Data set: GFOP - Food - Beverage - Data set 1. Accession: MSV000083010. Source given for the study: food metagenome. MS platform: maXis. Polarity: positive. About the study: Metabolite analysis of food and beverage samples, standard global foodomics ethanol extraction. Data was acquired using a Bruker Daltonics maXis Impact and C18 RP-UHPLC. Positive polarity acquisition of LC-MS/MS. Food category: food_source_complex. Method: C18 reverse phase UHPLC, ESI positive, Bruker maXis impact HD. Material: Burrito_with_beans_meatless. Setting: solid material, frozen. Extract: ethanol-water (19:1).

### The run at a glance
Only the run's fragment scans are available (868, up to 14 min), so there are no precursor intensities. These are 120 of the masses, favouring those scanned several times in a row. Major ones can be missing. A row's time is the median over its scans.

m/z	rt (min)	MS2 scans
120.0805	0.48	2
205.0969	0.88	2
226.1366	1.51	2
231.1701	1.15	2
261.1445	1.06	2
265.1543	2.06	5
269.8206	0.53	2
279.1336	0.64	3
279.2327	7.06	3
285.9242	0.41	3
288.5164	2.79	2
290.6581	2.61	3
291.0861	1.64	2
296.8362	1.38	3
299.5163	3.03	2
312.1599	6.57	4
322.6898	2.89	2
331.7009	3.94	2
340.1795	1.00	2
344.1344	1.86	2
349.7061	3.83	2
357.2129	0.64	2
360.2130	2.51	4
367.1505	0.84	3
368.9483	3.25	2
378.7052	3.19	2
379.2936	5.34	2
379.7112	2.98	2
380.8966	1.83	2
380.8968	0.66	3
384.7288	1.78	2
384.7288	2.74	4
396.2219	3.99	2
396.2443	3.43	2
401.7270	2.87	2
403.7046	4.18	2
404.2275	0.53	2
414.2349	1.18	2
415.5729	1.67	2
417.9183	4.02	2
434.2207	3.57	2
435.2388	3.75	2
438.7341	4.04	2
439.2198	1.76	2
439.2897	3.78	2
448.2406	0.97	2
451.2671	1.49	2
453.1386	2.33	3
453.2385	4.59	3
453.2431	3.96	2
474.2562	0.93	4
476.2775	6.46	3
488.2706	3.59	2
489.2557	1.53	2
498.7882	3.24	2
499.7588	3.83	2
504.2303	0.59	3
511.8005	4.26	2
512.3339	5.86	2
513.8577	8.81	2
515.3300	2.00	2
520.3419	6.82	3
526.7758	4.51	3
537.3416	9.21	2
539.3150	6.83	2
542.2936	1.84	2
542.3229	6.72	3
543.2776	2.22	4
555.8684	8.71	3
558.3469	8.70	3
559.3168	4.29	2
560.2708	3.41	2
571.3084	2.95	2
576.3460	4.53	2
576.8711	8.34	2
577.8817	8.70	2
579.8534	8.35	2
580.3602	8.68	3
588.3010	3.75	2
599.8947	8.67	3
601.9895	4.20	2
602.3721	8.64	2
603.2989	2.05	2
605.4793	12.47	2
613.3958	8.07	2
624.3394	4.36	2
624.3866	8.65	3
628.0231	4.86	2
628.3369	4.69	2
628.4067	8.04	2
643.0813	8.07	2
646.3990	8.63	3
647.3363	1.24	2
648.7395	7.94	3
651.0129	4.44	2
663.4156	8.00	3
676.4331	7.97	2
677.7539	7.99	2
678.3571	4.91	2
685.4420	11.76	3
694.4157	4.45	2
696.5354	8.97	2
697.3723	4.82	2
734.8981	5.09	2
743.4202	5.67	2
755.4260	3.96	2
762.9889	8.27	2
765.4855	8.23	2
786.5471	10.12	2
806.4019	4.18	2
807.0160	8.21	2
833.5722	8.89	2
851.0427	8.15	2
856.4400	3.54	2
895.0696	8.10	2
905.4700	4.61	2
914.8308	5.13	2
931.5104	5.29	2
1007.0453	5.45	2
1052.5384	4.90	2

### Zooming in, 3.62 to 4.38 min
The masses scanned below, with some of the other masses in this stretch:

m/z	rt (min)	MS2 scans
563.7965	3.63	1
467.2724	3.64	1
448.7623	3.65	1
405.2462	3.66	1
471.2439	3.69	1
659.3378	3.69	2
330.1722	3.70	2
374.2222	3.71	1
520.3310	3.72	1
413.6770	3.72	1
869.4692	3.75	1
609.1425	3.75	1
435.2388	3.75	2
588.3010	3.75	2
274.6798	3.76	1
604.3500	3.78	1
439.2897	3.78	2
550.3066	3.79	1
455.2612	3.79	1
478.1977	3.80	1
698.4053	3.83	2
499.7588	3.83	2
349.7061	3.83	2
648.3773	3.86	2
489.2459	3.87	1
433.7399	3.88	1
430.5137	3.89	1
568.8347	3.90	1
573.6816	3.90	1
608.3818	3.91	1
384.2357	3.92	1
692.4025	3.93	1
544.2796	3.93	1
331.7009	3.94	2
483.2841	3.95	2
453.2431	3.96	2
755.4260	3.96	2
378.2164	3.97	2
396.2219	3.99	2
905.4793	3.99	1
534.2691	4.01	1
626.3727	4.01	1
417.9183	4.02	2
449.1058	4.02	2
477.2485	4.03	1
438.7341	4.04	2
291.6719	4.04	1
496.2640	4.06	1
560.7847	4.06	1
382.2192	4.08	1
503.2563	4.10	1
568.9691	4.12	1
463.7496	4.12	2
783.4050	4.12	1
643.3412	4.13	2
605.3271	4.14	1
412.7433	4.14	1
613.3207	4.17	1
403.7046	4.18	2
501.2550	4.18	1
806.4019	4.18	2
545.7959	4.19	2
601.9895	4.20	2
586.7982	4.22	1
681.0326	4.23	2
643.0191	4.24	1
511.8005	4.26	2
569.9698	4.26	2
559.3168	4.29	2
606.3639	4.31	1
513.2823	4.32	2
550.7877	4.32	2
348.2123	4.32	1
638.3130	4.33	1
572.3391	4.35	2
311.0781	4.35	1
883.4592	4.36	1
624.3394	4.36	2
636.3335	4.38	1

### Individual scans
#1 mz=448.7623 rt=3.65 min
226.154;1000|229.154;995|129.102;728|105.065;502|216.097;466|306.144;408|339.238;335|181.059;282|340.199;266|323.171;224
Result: No confident formula. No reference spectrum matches.

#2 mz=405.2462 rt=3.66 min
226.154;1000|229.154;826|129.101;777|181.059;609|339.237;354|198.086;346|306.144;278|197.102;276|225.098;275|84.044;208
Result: No confident formula. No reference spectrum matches.

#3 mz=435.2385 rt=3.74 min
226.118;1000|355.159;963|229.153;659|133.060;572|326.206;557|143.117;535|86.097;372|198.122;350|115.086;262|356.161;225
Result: By mass alone: 115.086 C5H11N2O+, 86.097 C5H12N+. Tentative formulas, best first: C25H31N4O3+ 0.16. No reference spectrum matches.

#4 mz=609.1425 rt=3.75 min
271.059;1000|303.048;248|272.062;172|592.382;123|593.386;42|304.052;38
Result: Ion C27H29O16+, likely [M+H]+ of C27H28O16; structure open. Confidence 0.86. Class: Flavonoids.
Peaks: m/z 303.048 C15H11O7+; m/z 271.059 C15H11O5+

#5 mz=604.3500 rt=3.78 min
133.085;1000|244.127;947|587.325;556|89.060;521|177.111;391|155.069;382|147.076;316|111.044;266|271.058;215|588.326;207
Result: The ion is C26H54NO14+. Confidence 0.98.
Peaks: m/z 587.325 C26H51O14+ (NH3 lost); m/z 271.058 C15H11O5+; m/z 177.111 C8H17O4+; m/z 155.069 C8H11O3+; m/z 133.085 C6H13O3+; m/z 111.044 C6H7O2+; m/z 89.060 C4H9O2+

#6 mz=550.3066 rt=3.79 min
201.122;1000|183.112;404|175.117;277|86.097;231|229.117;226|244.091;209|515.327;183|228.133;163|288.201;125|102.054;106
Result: By mass alone: 102.054 C4H8NO2+, 86.097 C5H12N+. No confident formula. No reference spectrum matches.

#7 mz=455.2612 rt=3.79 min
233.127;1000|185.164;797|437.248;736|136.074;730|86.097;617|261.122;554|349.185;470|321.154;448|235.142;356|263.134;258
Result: Losses from the precursor: H2O to 437.248. By mass alone: 86.097 C5H12N+. No confident formula. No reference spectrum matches.

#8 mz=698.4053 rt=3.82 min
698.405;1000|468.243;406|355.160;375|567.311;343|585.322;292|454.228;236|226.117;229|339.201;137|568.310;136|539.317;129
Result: Ion C32H56N7O10+, likely [M+H]+ of C32H55N7O10; structure open. Confidence 0.90. Class: Carboxylic acids and derivatives. This scan alone may not settle the call.
Peaks: m/z 698.405 precursor; m/z 226.117 C10H16N3O3+

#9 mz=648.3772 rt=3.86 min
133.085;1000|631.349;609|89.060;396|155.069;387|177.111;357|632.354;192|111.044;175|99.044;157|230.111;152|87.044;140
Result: Ion C28H58NO15+, likely [M+NH4]+ of C28H54O15; structure open. Confidence 0.93.
Peaks: m/z 631.349 C28H55O15+ (NH3 lost); m/z 177.111 C8H17O4+; m/z 155.069 C8H11O3+; m/z 133.085 C6H13O3+; m/z 111.044 C6H7O2+; m/z 99.044 C5H7O2+; m/z 89.060 C4H9O2+; m/z 87.044 C4H7O2+
Possible structures for C28H54O15 [M+NH4]+ (probability): 0.08 OCCOCCOCCOCCOCCOCCOC1COC2C(OCCOCCOCCOCCOCCO)COC12 (in silico); 0.05 O=C(O)CCCCC(=O)OCCOCCOCCOCCOCCOCCOCCOCCOCCOCCOCCO; 0.87 not listed

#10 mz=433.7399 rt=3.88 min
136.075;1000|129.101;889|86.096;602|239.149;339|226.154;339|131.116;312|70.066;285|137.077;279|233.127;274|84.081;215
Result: By mass alone: 86.096 C5H12N+, 84.081 C5H10N+, 70.066 C4H8N+. No confident formula. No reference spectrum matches.

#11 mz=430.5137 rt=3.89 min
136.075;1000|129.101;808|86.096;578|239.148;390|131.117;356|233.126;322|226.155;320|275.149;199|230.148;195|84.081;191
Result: By mass alone: 86.096 C5H12N+, 84.081 C5H10N+. No confident formula. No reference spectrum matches.

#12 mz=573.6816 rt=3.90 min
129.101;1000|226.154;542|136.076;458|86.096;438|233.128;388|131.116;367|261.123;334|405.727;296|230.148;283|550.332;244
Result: By mass alone: 86.096 C5H12N+. No confident formula. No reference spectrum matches.

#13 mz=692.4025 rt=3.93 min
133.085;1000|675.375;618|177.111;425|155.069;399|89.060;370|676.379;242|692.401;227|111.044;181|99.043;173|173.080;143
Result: The ion is C30H62NO16+. Confidence 0.95.
Peaks: m/z 692.401 precursor; m/z 675.375 C30H59O16+ (NH3 lost); m/z 177.111 C8H17O4+; m/z 173.080 C8H13O4+; m/z 155.069 C8H11O3+; m/z 133.085 C6H13O3+; m/z 111.044 C6H7O2+; m/z 99.043 C5H7O2+; m/z 89.060 C4H9O2+

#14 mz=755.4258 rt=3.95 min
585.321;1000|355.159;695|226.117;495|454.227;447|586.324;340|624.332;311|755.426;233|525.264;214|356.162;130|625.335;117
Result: Ion C34H59N8O11+, likely [M+H]+ of C34H58N8O11; structure open. Confidence 0.91.
Peaks: m/z 755.426 precursor; m/z 226.117 C10H16N3O3+

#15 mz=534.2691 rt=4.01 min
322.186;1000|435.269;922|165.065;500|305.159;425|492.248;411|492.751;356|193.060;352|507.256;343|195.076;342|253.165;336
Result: Losses from the precursor: HCN to 507.256. No confident formula. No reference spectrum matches.

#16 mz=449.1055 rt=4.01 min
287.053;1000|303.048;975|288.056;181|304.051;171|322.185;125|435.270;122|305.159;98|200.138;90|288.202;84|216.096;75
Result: The ion is C21H21O11+. Confidence 0.99. Class: Flavonoids.
Peaks: m/z 303.048 C15H11O7+; m/z 287.053 C15H11O6+

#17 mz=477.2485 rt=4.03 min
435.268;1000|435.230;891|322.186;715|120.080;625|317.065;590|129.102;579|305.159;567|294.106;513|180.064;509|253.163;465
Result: No confident formula. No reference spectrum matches.

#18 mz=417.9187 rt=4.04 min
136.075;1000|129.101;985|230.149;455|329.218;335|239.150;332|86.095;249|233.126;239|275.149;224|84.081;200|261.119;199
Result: By mass alone: 86.095 C5H12N+, 84.081 C5H10N+. No confident formula. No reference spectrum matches.

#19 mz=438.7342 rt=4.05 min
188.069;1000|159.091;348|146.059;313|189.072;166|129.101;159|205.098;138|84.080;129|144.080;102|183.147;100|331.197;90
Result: By mass alone: 84.080 C5H10N+. No confident formula. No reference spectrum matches.

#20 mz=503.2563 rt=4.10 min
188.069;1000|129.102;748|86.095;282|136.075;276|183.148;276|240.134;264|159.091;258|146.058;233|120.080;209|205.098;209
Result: By mass alone: 86.095 C5H12N+. No confident formula. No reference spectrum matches.

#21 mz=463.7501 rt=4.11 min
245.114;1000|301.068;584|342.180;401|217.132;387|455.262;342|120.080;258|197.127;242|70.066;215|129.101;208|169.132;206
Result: By mass alone: 70.066 C4H8N+. No confident formula. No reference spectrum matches.

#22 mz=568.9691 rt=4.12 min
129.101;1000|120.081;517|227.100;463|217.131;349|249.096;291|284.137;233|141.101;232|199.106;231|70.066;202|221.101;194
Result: By mass alone: 70.066 C4H8N+. No confident formula. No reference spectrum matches.

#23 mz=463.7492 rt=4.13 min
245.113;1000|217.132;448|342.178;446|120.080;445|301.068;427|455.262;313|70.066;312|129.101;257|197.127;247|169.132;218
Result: By mass alone: 70.066 C4H8N+. No confident formula. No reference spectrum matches.

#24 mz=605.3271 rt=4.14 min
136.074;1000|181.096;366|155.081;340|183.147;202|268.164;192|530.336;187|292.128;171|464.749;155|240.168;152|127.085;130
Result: No confident formula. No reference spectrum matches.

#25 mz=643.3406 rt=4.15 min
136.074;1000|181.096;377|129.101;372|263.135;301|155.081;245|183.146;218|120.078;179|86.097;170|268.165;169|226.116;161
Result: By mass alone: 86.097 C5H12N+. No confident formula. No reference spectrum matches.

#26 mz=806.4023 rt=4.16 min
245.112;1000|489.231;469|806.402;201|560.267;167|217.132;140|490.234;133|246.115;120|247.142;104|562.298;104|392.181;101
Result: Ion C41H56N7O10+, likely [M+H]+ of C41H55N7O10; structure open. Confidence 0.82. Class: Carboxylic acids and derivatives. This scan alone may not settle the call.
Peaks: m/z 806.402 precursor; m/z 217.132 C13H17N2O+
Possible structures for C41H55N7O10 [M+H]+ (probability): 0.48 CC(NC(=O)C(NC(=O)C(N)Cc1ccccc1)C(C)C)C(=O)N1CCCC1C(=O)NC(Cc1ccccc1)C(=O)N1CCCC1C(=O)NC(CCC(=O)O)C(=O)O; 0.52 not listed

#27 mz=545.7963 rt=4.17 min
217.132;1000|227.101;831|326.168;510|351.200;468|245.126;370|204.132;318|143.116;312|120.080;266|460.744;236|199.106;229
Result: No confident formula. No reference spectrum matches.

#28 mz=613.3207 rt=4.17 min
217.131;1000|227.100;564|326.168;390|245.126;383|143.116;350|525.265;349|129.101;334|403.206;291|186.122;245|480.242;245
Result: No confident formula. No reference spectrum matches.

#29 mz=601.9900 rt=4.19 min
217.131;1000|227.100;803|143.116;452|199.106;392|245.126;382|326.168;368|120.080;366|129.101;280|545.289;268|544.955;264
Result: No confident formula. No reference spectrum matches.

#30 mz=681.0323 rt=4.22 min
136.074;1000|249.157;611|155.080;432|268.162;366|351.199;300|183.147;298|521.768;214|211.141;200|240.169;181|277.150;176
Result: No confident formula. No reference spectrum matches.

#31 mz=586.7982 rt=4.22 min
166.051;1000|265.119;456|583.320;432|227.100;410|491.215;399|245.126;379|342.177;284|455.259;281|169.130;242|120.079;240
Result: No confident formula. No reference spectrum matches.

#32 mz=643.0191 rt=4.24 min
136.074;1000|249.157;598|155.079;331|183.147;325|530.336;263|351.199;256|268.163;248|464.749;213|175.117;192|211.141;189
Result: No confident formula. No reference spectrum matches.

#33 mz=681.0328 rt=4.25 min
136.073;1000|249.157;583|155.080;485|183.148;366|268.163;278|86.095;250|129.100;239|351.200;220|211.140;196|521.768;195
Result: By mass alone: 86.095 C5H12N+. No confident formula. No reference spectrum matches.

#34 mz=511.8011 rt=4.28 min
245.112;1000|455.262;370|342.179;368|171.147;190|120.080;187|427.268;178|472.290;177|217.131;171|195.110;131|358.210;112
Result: No confident formula. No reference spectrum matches.

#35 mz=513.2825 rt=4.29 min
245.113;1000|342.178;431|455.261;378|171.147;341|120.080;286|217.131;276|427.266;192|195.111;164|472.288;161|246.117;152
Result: No confident formula. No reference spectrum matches.

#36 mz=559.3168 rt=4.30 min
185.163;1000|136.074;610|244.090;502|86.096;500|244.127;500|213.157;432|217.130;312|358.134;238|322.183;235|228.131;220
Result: By mass alone: 86.096 C5H12N+. No confident formula. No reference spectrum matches.

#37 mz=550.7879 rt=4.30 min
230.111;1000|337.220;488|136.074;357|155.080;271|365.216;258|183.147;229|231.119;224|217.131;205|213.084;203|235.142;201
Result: No confident formula. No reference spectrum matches.

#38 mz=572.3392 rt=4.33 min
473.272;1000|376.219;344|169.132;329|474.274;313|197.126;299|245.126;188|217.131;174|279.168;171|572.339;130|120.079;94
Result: Tentatively CC(C)CC(NC(=O)C(Cc1ccccc1)NC(=O)C1CCCN1C(=O)C1CCCN1C(=O)C(N)C(C)C)C(=O)O or a related isomer (C30H45N5O6, [M+H]+). Confidence 0.55. Class: Polypeptides.
Peaks: m/z 572.339 precursor; m/z 473.272 C25H37N4O5+ (C5H9NO lost); m/z 120.079 C8H10N+

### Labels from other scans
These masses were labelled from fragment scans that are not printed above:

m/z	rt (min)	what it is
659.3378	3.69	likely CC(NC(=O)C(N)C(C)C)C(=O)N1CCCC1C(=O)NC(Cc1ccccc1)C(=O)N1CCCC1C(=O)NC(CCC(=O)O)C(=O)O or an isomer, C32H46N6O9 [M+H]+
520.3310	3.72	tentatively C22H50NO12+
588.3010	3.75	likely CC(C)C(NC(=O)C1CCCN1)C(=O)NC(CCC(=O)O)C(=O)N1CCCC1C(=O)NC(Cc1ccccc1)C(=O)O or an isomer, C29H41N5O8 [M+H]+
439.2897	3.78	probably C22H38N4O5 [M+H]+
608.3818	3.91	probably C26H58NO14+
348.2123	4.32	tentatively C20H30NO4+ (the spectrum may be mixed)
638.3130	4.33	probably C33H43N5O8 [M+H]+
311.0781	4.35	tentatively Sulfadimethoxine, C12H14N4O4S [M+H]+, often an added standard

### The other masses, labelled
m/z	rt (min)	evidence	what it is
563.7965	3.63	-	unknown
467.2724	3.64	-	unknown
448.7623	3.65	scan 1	unknown
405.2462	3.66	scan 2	unknown
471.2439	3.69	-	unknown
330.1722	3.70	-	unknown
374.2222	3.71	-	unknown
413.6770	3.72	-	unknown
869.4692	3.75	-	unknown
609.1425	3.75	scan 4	probably C27H28O16 [M+H]+
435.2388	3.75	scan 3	unknown
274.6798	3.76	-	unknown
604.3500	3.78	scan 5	C26H54NO14+
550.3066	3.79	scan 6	unknown
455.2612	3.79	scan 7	unknown
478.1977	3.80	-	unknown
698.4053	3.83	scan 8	probably C32H55N7O10 [M+H]+
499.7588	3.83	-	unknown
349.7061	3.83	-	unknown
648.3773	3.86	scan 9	probably C28H54O15 [M+NH4]+
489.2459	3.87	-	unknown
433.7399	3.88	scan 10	unknown
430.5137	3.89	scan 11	unknown
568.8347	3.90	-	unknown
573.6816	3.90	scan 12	unknown
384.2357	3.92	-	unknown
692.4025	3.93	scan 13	C30H62NO16+
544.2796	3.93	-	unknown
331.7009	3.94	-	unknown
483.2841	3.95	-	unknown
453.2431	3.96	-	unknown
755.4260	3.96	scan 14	probably C34H58N8O11 [M+H]+
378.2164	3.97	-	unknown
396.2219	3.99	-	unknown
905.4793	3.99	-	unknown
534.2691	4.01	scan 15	unknown
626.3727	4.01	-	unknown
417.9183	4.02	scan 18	unknown
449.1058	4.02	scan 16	C21H21O11+
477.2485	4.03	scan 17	unknown
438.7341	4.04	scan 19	unknown
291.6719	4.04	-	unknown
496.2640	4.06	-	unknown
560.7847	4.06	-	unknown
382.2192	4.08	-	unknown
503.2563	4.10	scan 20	unknown
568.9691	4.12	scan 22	unknown
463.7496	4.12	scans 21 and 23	unknown
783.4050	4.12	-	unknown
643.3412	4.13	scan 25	unknown
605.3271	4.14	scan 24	unknown
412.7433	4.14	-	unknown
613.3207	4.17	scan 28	unknown
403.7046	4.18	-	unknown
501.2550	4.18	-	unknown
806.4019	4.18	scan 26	probably C41H55N7O10 [M+H]+
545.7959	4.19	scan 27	unknown
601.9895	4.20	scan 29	unknown
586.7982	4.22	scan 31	unknown
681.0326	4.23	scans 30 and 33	unknown
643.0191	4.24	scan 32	unknown
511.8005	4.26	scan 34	unknown
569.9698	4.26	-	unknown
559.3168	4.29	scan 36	unknown
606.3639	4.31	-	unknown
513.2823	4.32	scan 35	unknown
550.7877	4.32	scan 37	unknown
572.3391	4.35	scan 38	tentatively CC(C)CC(NC(=O)C(Cc1ccccc1)NC(=O)C1CCCN1C(=O)C1CCCN1C(=O)C(N)C(C)C)C(=O)O or an isomer, C30H45N5O6 [M+H]+
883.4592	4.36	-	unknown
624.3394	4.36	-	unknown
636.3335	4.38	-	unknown